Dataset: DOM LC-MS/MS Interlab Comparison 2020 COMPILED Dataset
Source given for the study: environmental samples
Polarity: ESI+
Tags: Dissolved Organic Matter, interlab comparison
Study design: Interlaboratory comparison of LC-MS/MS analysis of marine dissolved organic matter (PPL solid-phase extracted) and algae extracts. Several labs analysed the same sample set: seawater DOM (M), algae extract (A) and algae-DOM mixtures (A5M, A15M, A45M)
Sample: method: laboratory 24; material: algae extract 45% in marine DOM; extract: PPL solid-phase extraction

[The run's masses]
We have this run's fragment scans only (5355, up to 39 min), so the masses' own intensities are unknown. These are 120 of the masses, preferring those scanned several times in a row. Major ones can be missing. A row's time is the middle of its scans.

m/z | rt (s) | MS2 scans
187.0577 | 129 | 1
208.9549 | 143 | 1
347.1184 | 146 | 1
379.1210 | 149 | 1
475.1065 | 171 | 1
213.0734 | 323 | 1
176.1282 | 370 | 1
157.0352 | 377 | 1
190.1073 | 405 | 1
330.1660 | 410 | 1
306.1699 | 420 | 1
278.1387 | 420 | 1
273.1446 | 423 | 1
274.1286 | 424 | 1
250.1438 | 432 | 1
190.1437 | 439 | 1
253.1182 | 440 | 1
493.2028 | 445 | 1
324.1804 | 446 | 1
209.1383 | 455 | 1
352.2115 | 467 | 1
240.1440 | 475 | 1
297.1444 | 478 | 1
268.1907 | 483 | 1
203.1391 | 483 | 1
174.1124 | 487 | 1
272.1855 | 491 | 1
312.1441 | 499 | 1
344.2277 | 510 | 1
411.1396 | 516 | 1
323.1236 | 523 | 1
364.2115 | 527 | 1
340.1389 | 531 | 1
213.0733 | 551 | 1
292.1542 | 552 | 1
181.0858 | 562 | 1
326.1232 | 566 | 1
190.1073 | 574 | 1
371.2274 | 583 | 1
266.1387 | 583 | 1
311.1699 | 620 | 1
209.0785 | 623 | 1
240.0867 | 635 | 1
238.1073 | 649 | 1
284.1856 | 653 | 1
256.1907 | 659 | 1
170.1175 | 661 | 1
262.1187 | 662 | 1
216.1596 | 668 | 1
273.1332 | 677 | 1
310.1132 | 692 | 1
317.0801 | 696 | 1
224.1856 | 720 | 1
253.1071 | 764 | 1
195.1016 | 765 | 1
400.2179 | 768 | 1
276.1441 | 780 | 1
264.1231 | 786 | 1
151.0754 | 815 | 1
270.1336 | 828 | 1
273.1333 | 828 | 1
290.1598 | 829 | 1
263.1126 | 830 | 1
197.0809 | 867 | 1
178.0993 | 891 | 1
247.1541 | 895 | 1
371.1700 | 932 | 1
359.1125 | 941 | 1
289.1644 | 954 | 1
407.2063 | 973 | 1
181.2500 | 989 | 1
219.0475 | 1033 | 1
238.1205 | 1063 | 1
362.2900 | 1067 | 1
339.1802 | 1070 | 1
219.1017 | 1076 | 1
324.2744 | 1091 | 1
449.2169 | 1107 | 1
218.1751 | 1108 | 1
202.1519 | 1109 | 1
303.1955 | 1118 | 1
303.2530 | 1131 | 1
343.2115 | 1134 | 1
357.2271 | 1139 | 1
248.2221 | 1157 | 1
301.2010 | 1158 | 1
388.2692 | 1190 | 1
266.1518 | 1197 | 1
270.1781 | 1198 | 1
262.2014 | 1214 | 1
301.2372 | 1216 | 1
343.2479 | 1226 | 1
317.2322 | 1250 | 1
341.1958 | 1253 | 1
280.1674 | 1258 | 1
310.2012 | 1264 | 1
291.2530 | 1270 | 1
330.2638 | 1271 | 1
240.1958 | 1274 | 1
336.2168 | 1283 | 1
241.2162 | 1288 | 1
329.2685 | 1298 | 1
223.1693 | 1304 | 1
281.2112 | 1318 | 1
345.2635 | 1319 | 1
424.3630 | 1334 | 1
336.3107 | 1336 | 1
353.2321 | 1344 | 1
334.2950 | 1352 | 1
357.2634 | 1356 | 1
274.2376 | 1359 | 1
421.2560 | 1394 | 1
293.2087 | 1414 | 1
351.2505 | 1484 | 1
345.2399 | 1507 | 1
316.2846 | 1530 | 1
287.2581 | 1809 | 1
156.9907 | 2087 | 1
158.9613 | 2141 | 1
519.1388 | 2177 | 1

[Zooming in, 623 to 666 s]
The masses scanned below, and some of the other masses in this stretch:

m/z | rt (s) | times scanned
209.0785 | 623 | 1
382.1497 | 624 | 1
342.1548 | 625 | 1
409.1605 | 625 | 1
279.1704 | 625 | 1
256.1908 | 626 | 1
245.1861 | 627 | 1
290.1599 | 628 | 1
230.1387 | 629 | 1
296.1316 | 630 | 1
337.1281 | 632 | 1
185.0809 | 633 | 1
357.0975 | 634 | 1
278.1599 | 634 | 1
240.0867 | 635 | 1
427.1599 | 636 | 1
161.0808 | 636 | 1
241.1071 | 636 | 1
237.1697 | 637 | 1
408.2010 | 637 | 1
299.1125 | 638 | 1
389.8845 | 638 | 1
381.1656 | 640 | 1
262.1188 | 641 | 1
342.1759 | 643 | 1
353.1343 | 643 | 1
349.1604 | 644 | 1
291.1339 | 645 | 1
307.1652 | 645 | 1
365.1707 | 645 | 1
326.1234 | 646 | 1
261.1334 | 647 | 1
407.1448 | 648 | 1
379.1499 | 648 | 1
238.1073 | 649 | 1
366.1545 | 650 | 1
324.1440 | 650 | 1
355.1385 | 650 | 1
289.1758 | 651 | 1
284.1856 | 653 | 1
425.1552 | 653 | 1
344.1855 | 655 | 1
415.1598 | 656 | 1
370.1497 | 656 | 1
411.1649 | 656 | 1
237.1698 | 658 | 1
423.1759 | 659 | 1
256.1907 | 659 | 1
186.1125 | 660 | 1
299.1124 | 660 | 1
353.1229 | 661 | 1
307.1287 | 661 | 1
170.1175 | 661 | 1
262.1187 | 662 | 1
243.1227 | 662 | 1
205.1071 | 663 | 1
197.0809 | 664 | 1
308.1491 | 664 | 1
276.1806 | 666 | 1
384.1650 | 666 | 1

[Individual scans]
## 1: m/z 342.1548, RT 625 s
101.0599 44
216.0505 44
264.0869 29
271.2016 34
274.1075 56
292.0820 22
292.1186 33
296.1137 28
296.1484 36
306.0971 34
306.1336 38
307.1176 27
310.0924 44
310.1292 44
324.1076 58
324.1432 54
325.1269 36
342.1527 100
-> Precursor loses CH4O to 310.1292, 2 H2O to 306.1336, CH2O2 to 296.1484, C2H6O to 296.1137. Small ions: 101.0599 C5H9O2+.

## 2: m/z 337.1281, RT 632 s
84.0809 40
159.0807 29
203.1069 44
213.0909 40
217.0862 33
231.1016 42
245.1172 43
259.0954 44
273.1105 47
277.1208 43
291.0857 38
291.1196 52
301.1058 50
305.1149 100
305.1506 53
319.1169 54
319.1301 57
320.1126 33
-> Precursor loses H2O to 319.1169, C2H6O to 291.0857. Small ions: 84.0809 C5H10N+. Often a marker: 84.0809 (lysine or pipecolate immonium); isomers are possible.

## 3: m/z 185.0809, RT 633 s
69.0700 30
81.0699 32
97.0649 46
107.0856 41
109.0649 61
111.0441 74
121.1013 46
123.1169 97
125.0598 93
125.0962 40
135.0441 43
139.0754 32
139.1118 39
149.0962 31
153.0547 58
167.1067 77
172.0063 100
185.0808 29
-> The ion is C9H13O4+.
Fragment ions:
- m/z 69.0700 C5H9+ loss of C4H4O4
- m/z 81.0699 C6H9+ loss of C3H4O4
- m/z 97.0649 C6H9O+ loss of C3H4O3
- m/z 107.0856 C8H11+ loss of CH2O4
- m/z 109.0649 C7H9O+ loss of C2H4O3
- m/z 111.0441 C6H7O2+ loss of C3H6O2
- m/z 125.0598 C7H9O2+ loss of C2H4O2
- m/z 135.0441 C8H7O2+
- m/z 139.0754 C8H11O2+ loss of CH2O2
- m/z 153.0547 C8H9O3+ loss of CH4O
- m/z 185.0808 precursor

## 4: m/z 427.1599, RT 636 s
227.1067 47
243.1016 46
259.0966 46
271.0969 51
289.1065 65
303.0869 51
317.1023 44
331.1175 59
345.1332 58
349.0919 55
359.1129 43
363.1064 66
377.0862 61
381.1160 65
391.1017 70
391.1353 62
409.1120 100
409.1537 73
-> Likely formula C20H26O10 ([M+H]+, ion C20H27O10+).
Fragment ions:
- m/z 227.1067 C15H15O2+
- m/z 243.1016 C15H15O3+ loss of C5H12O7
- m/z 259.0966 C15H15O4+ loss of C5H12O6
- m/z 289.1065 C16H17O5+ loss of C4H10O5
- m/z 317.1023 C17H17O6+
- m/z 331.1175 C18H19O6+
- m/z 345.1332 C19H21O6+
- m/z 349.0919 C17H17O8+
- m/z 359.1129 C19H19O7+

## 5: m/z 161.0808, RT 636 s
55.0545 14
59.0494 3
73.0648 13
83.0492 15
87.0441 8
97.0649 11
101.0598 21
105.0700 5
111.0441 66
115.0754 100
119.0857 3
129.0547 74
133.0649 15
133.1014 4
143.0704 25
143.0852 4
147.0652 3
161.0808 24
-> Tentatively Methyl hexanedioate, COC(=O)CCCCC(=O)O or a related isomer (C7H12O4, [M+H]+).
Candidates for C7H12O4 [M+H]+, with the chance of each:
- 0.27 Methyl hexanedioate, COC(=O)CCCCC(=O)O
- 0.07 pimelic acid, O=C(O)CCCCCC(=O)O
- 0.66 something else
Fragment ions:
- m/z 55.0545 C4H7+ loss of C3H6O4
- m/z 73.0648 C4H9O+ loss of C3H4O3
- m/z 83.0492 C5H7O+ loss of C2H6O3
- m/z 87.0441 C4H7O2+ loss of C3H6O2
- m/z 97.0649 C6H9O+ loss of CH2O2 + H2O
- m/z 101.0598 C5H9O2+ loss of C2H4O2
- m/z 111.0441 C6H7O2+
- m/z 115.0754 C6H11O2+ loss of CH2O2
- m/z 129.0547 C6H9O3+ loss of CH4O
- m/z 143.0704 C7H11O3+ loss of H2O
- m/z 161.0808 precursor

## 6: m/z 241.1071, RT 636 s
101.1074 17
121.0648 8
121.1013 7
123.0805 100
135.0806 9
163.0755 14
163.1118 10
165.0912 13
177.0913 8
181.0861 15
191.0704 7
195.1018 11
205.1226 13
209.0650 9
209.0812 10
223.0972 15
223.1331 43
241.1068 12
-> Likely formula C12H16O5 ([M+H]+, ion C12H17O5+).
Fragment ions:
- m/z 121.0648 C8H9O+ loss of C4H8O4
- m/z 121.1013 C9H13+ loss of C3H4O5
- m/z 123.0805 C8H11O+ loss of C4H6O4
- m/z 135.0806 C9H11O+ loss of C3H6O4
- m/z 163.0755 C10H11O2+ loss of C2H6O3
- m/z 163.1118 C11H15O+ loss of CH2O4
- m/z 165.0912 C10H13O2+ loss of C2H4O3
- m/z 177.0913 C11H13O2+ loss of CH2O2 + H2O
- m/z 181.0861 C10H13O3+ loss of C2H4O2
- m/z 191.0704 C11H11O3+
- m/z 195.1018 C11H15O3+ loss of CH2O2
- m/z 209.0812 C11H13O4+ loss of CH4O
- m/z 223.0972 C12H15O4+ loss of H2O
- m/z 241.1068 precursor

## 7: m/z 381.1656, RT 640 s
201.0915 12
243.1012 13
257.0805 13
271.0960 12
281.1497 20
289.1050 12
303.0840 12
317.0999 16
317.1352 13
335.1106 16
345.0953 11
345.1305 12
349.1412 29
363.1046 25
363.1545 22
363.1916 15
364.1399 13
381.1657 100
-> Precursor loses NH3 to 364.1399, H2O to 363.1545.

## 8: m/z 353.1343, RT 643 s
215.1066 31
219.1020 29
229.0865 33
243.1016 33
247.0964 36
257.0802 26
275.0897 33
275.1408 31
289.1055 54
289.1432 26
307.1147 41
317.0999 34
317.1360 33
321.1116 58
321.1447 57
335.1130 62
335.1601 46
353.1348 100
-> Best ion formula, uncertain: C16H21N2O7+. This spectrum alone may not be enough to confirm it.
Fragment ions:
- m/z 215.1066 C14H15O2+ loss of C2H6N2O5
- m/z 219.1020 C13H15O3+ loss of C3H6N2O4
- m/z 229.0865 C14H13O3+ loss of C2H8N2O4
- m/z 243.1016 C15H15O3+ loss of CH6N2O4
- m/z 247.0964 C14H15O4+ loss of C2H6N2O3
- m/z 257.0802 C15H13O4+
- m/z 353.1348 precursor

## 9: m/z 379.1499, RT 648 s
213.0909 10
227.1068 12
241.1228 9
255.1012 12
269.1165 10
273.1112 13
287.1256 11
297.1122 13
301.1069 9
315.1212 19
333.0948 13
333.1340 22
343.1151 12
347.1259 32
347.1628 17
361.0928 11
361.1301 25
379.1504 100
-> Best ion formula, uncertain: C18H23N2O7+. This spectrum alone may not be enough to confirm it.
Fragment ions:
- m/z 213.0909 C14H13O2+ loss of C4H10N2O5
- m/z 227.1068 C15H15O2+ loss of C3H8N2O5
- m/z 241.1228 C16H17O2+ loss of C2H6N2O5
- m/z 255.1012 C16H15O3+ loss of C2H8N2O4
- m/z 269.1165 C17H17O3+ loss of CH6N2O4
- m/z 301.1069 C17H17O5+ loss of CH6N2O2
- m/z 379.1504 precursor

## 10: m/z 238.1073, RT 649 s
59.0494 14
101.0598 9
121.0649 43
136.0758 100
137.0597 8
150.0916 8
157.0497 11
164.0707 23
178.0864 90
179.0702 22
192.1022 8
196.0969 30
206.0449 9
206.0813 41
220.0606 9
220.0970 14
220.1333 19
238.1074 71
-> Likely formula C12H15NO4 ([M+H]+, ion C12H16NO4+). Likely class: Carboxylic acids and derivatives.
Fragment ions:
- m/z 59.0494 C3H7O+ loss of C9H9NO3
- m/z 101.0598 C5H9O2+ loss of C7H7NO2
- m/z 121.0649 C8H9O+ loss of C4H7NO3
- m/z 136.0758 C8H10NO+ loss of C4H6O3
- m/z 137.0597 C8H9O2+ loss of C4H7NO2
- m/z 150.0916 C9H12NO+ loss of C3H4O3
- m/z 157.0497 C7H9O4+ loss of C5H7N
- m/z 164.0707 C9H10NO2+ loss of C3H6O2
- m/z 178.0864 C10H12NO2+ loss of C2H4O2
- m/z 179.0702 C10H11O3+ loss of C2H5NO
- m/z 192.1022 C11H14NO2+ loss of CH2O2
- m/z 196.0969 C10H14NO3+ loss of C2H2O
- m/z 206.0813 C11H12NO3+ loss of CH4O
- m/z 220.0970 C12H14NO3+ loss of H2O
- m/z 238.1074 precursor

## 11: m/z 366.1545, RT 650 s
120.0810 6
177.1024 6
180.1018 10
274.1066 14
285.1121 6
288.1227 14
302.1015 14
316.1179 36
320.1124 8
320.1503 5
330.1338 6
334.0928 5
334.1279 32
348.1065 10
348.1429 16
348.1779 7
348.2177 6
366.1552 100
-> Likely formula C18H23NO7 ([M+H]+, ion C18H24NO7+).
Fragment ions:
- m/z 120.0810 C8H10N+
- m/z 180.1018 C10H14NO2+ loss of C8H10O5
- m/z 285.1121 C17H17O4+
- m/z 288.1227 C16H18NO4+ loss of C2H6O3
- m/z 316.1179 C17H18NO5+
- m/z 320.1124 C16H18NO6+ loss of C2H6O
- m/z 320.1503 C17H22NO5+ loss of CH2O2
- m/z 330.1338 C18H20NO5+ loss of 2 H2O
- m/z 334.1279 C17H20NO6+ loss of CH4O
- m/z 366.1552 precursor

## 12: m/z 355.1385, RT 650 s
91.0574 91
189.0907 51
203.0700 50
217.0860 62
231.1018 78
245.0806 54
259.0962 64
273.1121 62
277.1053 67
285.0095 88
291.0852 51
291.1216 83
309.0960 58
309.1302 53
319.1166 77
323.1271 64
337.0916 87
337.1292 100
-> Likely formula C17H22O8 ([M+H]+, ion C17H23O8+).
Fragment ions:
- m/z 189.0907 C12H13O2+ loss of C5H10O6
- m/z 203.0700 C12H11O3+ loss of C5H12O5
- m/z 217.0860 C13H13O3+ loss of C4H10O5
- m/z 231.1018 C14H15O3+ loss of C3H8O5
- m/z 245.0806 C14H13O4+
- m/z 259.0962 C15H15O4+
- m/z 273.1121 C16H17O4+
- m/z 337.1292 C17H21O7+ loss of H2O

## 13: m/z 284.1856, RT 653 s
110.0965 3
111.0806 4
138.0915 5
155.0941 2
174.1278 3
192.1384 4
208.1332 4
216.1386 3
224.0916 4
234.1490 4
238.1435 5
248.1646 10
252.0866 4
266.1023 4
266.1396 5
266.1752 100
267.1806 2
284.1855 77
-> The ion is C15H26NO4+.
Fragment ions:
- m/z 111.0806 C7H11O+ loss of C8H15NO3
- m/z 138.0915 C8H12NO+ loss of C7H14O3
- m/z 208.1332 C12H18NO2+ loss of C3H8O2
- m/z 238.1435 C13H20NO3+ loss of C2H6O
- m/z 248.1646 C15H22NO2+ loss of 2 H2O
- m/z 266.1752 C15H24NO3+ loss of H2O
- m/z 284.1855 precursor

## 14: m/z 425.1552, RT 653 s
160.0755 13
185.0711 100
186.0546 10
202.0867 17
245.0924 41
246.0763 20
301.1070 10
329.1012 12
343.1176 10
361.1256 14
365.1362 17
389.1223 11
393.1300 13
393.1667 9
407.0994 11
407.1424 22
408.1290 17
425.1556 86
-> Likely formula C19H24N2O9 ([M+H]+, ion C19H25N2O9+).
Fragment ions:
- m/z 160.0755 C10H10NO+
- m/z 185.0711 C11H9N2O+
- m/z 186.0546 C11H8NO2+
- m/z 202.0867 C12H12NO2+
- m/z 245.0924 C13H13N2O3+ loss of C6H12O6
- m/z 246.0763 C13H12NO4+ loss of C6H13NO5
- m/z 301.1070 C17H17O5+ loss of C2H8N2O4
- m/z 393.1300 C18H21N2O8+ loss of CH4O
- m/z 408.1290 C19H22NO9+ loss of NH3
- m/z 425.1556 precursor

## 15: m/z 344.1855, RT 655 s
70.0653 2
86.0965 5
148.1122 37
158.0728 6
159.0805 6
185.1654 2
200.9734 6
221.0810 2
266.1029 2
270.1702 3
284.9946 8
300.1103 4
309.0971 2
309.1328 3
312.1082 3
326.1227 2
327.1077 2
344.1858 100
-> The ion is C20H26NO4+.
Fragment ions:
- m/z 70.0653 C4H8N+
- m/z 86.0965 C5H12N+
- m/z 148.1122 C10H14N+ loss of C10H12O4
- m/z 158.0728 C11H10O+•
- m/z 159.0805 C11H11O+ loss of C9H15NO3
- m/z 221.0810 C12H13O4+ loss of C8H13N
- m/z 344.1858 precursor

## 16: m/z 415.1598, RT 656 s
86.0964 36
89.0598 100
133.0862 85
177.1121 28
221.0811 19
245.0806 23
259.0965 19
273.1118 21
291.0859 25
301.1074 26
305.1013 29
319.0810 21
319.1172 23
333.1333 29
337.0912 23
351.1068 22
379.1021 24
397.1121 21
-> Small ions: 133.0862 C6H13O3+, 89.0598 C4H9O2+, 86.0964 C5H12N+. Often a marker: 133.0862 (polyethylene glycol unit), 89.0598 (polyethylene glycol unit), 86.0964 (leucine or isoleucine immonium); isomers are possible.

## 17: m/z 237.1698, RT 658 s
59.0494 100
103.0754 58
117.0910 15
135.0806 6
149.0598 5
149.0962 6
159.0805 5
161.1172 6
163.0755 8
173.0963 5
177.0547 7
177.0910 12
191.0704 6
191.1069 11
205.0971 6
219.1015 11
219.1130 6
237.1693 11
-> Likely formula C11H24O5 ([M+H]+, ion C11H25O5+). Likely class: Organooxygen compounds.
Fragment ions:
- m/z 59.0494 C3H7O+ loss of C8H18O4
- m/z 103.0754 C5H11O2+ loss of C6H14O3
- m/z 117.0910 C6H13O2+ loss of C5H12O3
- m/z 135.0806 C9H11O+
- m/z 149.0962 C10H13O+
- m/z 161.1172 C8H17O3+ loss of C3H8O2
- m/z 237.1693 precursor

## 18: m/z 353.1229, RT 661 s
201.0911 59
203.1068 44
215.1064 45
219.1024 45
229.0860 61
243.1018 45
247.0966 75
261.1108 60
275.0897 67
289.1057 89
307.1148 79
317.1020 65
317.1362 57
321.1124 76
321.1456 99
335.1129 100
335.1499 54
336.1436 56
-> Likely formula C17H20O8 ([M+H]+, ion C17H21O8+).
Fragment ions:
- m/z 201.0911 C13H13O2+ loss of C4H8O6
- m/z 203.1068 C13H15O2+ loss of C4H6O6
- m/z 215.1064 C14H15O2+ loss of C3H6O6
- m/z 219.1024 C13H15O3+ loss of C4H6O5
- m/z 229.0860 C14H13O3+ loss of C3H8O5
- m/z 243.1018 C15H15O3+ loss of C2H6O5
- m/z 247.0966 C14H15O4+ loss of C3H6O4
- m/z 317.1020 C17H17O6+ loss of 2 H2O
- m/z 335.1129 C17H19O7+ loss of H2O

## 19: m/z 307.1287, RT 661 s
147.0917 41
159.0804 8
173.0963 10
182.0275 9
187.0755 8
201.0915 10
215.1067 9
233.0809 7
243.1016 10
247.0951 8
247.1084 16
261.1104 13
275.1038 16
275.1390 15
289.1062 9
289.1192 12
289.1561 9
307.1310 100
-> Precursor loses H2O to 289.1192, CH4O to 275.1038, C2H4O2 to 247.1084. Small ions: 147.0917 C9H11N2+.

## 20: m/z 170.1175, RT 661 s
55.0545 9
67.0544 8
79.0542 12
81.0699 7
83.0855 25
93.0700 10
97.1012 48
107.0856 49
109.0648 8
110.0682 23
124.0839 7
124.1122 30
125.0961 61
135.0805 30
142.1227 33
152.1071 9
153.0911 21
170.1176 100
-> The ion is C9H16NO2+.
Candidates for C9H17NO3 [M+H-H2O]+, with the chance of each:
- 0.10 9-amino-9-oxononanoic acid, NC(=O)CCCCCCCC(=O)O
- 0.90 something else
Fragment ions:
- m/z 55.0545 C4H7+ loss of C5H9NO2
- m/z 67.0544 C5H7+ loss of C4H9NO2
- m/z 79.0542 C6H7+ loss of C3H9NO2
- m/z 81.0699 C6H9+ loss of C3H7NO2
- m/z 83.0855 C6H11+ loss of C3H5NO2
- m/z 93.0700 C7H9+ loss of C2H7NO2
- m/z 97.1012 C7H13+ loss of C2H3NO2
- m/z 107.0856 C8H11+ loss of CH5NO2
- m/z 109.0648 C7H9O+ loss of C2H7NO
- m/z 124.1122 C8H14N+ loss of CH2O2
- m/z 125.0961 C8H13O+ loss of CH3NO
- m/z 135.0805 C9H11O+ loss of H2O + NH3
- m/z 142.1227 C8H16NO+ loss of CO
- m/z 152.1071 C9H14NO+ loss of H2O
- m/z 153.0911 C9H13O2+ loss of NH3
- m/z 170.1176 precursor

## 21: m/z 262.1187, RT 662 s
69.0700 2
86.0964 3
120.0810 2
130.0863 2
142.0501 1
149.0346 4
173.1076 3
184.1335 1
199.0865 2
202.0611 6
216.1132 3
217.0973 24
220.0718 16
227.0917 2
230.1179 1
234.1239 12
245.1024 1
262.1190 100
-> [M+H]+ of C13H15N3O3. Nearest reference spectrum Imazapyr, CC(C)C1(C)N=C(c2ncccc2C(=O)O)NC1=O; the fit is partial, so an isomer is as likely.
Fragment ions:
- m/z 69.0700 C5H9+ loss of C8H7N3O3
- m/z 86.0964 C5H12N+ loss of C8H4N2O3
- m/z 149.0346 C7H5N2O2+ loss of C6H11NO
- m/z 173.1076 C11H13N2+ loss of C2H3NO3
- m/z 199.0865 C12H11N2O+ loss of CH5NO2
- m/z 202.0611 C10H8N3O2+ loss of C3H8O
- m/z 216.1132 C12H14N3O+ loss of CH2O2
- m/z 217.0973 C12H13N2O2+ loss of CH3NO
- m/z 220.0718 C10H10N3O3+ loss of C3H6
- m/z 234.1239 C12H16N3O2+ loss of CO
- m/z 262.1190 precursor

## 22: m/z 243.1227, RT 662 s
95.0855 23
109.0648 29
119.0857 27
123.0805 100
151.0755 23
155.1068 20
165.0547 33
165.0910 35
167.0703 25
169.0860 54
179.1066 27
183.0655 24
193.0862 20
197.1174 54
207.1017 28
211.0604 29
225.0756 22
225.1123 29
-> Likely formula C12H18O5 ([M+H]+, ion C12H19O5+).
Fragment ions:
- m/z 95.0855 C7H11+ loss of C5H8O5
- m/z 109.0648 C7H9O+ loss of C5H10O4
- m/z 119.0857 C9H11+ loss of C3H8O5
- m/z 123.0805 C8H11O+ loss of C4H8O4
- m/z 151.0755 C9H11O2+ loss of C3H8O3
- m/z 155.1068 C9H15O2+ loss of C3H4O3
- m/z 165.0547 C9H9O3+
- m/z 165.0910 C10H13O2+ loss of C2H6O3
- m/z 167.0703 C9H11O3+ loss of C3H8O2
- m/z 169.0860 C9H13O3+ loss of C3H6O2
- m/z 179.1066 C11H15O2+ loss of CH2O2 + H2O
- m/z 183.0655 C9H11O4+ loss of C3H8O
- m/z 193.0862 C11H13O3+
- m/z 197.1174 C11H17O3+ loss of CH2O2
- m/z 207.1017 C12H15O3+ loss of 2 H2O
- m/z 225.1123 C12H17O4+ loss of H2O

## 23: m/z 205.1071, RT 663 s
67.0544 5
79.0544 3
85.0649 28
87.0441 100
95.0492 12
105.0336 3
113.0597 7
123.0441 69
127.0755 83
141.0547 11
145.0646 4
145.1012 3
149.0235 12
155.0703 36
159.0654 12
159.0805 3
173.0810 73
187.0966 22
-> Likely formula C9H16O5 ([M+H]+, ion C9H17O5+).
Fragment ions:
- m/z 67.0544 C5H7+ loss of C4H10O5
- m/z 85.0649 C5H9O+ loss of C4H8O4
- m/z 87.0441 C4H7O2+ loss of C5H10O3
- m/z 95.0492 C6H7O+
- m/z 113.0597 C6H9O2+ loss of C3H8O3
- m/z 123.0441 C7H7O2+
- m/z 127.0755 C7H11O2+ loss of C2H6O3
- m/z 141.0547 C7H9O3+
- m/z 155.0703 C8H11O3+
- m/z 159.0654 C7H11O4+ loss of C2H6O
- m/z 173.0810 C8H13O4+ loss of CH4O
- m/z 187.0966 C9H15O4+ loss of H2O

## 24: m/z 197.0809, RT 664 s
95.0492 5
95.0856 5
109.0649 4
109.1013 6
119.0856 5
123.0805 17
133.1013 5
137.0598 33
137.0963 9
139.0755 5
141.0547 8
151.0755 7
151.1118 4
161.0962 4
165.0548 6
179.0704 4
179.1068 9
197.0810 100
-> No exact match. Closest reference: Genipin, COC(=O)C1=COC(O)C2C(CO)=CCC12 ([M+H-H2O]+ 209.0808), shifted by -12.0000 (-C). (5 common, 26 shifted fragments) That gives C10H13O4+. The formula is firmer than the structure.
Fragment ions:
- m/z 95.0492 C6H7O+ loss of C4H6O3
- m/z 95.0856 C7H11+ loss of C3H2O4
- m/z 109.0649 C7H9O+ loss of C3H4O3
- m/z 109.1013 C8H13+ loss of C2O4
- m/z 119.0856 C9H11+ loss of CH2O4
- m/z 123.0805 C8H11O+ loss of C2H2O3
- m/z 137.0598 C8H9O2+ loss of C2H4O2
- m/z 139.0755 C8H11O2+ loss of C2H2O2
- m/z 141.0547 C7H9O3+ loss of C3H4O
- m/z 151.0755 C9H11O2+ loss of CH2O2
- m/z 165.0548 C9H9O3+ loss of CH4O
- m/z 179.0704 C10H11O3+ loss of H2O
- m/z 197.0810 precursor

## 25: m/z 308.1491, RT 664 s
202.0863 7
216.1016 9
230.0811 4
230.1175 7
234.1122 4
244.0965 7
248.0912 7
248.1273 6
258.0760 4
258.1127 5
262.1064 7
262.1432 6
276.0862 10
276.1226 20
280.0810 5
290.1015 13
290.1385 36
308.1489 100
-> The ion is C16H22NO5+.
Fragment ions:
- m/z 202.0863 C12H12NO2+ loss of C4H10O3
- m/z 216.1016 C13H14NO2+ loss of C3H8O3
- m/z 230.0811 C13H12NO3+
- m/z 230.1175 C14H16NO2+ loss of C2H6O3
- m/z 234.1122 C13H16NO3+ loss of C3H6O2
- m/z 244.0965 C14H14NO3+
- m/z 248.0912 C13H14NO4+ loss of C3H8O
- m/z 248.1273 C14H18NO3+ loss of C2H4O2
- m/z 258.1127 C15H16NO3+
- m/z 262.1432 C15H20NO3+ loss of CH2O2
- m/z 276.1226 C15H18NO4+ loss of CH4O
- m/z 290.1385 C16H20NO4+ loss of H2O
- m/z 308.1489 precursor

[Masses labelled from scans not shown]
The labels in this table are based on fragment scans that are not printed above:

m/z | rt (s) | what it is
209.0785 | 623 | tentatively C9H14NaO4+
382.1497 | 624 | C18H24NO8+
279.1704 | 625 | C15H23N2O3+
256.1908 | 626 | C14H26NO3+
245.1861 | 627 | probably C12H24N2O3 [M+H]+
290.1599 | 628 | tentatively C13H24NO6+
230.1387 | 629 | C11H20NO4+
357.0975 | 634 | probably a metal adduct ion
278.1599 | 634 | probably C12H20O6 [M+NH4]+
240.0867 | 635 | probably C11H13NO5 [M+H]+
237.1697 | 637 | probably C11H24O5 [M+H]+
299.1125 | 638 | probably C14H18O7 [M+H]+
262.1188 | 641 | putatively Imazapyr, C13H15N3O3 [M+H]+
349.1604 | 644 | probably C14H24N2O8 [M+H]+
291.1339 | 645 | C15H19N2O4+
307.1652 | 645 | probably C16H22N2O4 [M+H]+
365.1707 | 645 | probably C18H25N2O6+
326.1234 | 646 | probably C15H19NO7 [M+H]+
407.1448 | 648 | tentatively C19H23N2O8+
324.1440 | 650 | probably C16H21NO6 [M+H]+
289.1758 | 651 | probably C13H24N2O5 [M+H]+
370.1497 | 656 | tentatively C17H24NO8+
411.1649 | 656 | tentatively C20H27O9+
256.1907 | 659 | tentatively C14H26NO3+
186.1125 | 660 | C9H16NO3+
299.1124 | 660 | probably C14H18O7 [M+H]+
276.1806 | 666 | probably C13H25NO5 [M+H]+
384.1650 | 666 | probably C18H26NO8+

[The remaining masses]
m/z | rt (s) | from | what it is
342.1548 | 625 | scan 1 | unknown
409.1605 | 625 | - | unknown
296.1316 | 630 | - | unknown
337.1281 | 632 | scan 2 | unknown
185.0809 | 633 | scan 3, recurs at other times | C9H13O4+ (perhaps background, or a peak's tail)
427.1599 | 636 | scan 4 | probably C20H26O10 [M+H]+
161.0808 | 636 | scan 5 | tentatively Methyl hexanedioate or an isomer, C7H12O4 [M+H]+
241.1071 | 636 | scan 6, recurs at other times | probably C12H16O5 [M+H]+ (perhaps background, or a peak's tail)
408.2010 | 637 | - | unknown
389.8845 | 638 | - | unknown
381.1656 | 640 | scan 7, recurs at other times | unknown (perhaps background, or a peak's tail)
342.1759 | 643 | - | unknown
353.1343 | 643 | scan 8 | tentatively C16H21N2O7+
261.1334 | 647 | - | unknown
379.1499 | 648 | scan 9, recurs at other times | tentatively C18H23N2O7+ (perhaps background, or a peak's tail)
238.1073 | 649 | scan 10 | probably C12H15NO4 [M+H]+
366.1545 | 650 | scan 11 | probably C18H23NO7 [M+H]+
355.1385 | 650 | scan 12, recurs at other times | probably C17H22O8 [M+H]+ (perhaps background, or a peak's tail)
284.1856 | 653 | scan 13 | C15H26NO4+
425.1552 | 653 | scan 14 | probably C19H24N2O9 [M+H]+
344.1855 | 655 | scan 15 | C20H26NO4+
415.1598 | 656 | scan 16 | unknown
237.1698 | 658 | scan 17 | probably C11H24O5 [M+H]+
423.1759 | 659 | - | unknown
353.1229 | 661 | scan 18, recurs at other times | probably C17H20O8 [M+H]+ (perhaps background, or a peak's tail)
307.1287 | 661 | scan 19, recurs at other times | unknown (perhaps background, or a peak's tail)
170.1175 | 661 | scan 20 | C9H16NO2+
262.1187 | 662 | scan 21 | tentatively Imazapyr or an isomer, C13H15N3O3 [M+H]+
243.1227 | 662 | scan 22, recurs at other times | probably C12H18O5 [M+H]+ (perhaps background, or a peak's tail)
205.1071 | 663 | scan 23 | probably C9H16O5 [M+H]+
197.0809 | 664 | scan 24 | C10H13O4+
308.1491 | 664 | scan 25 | C16H22NO5+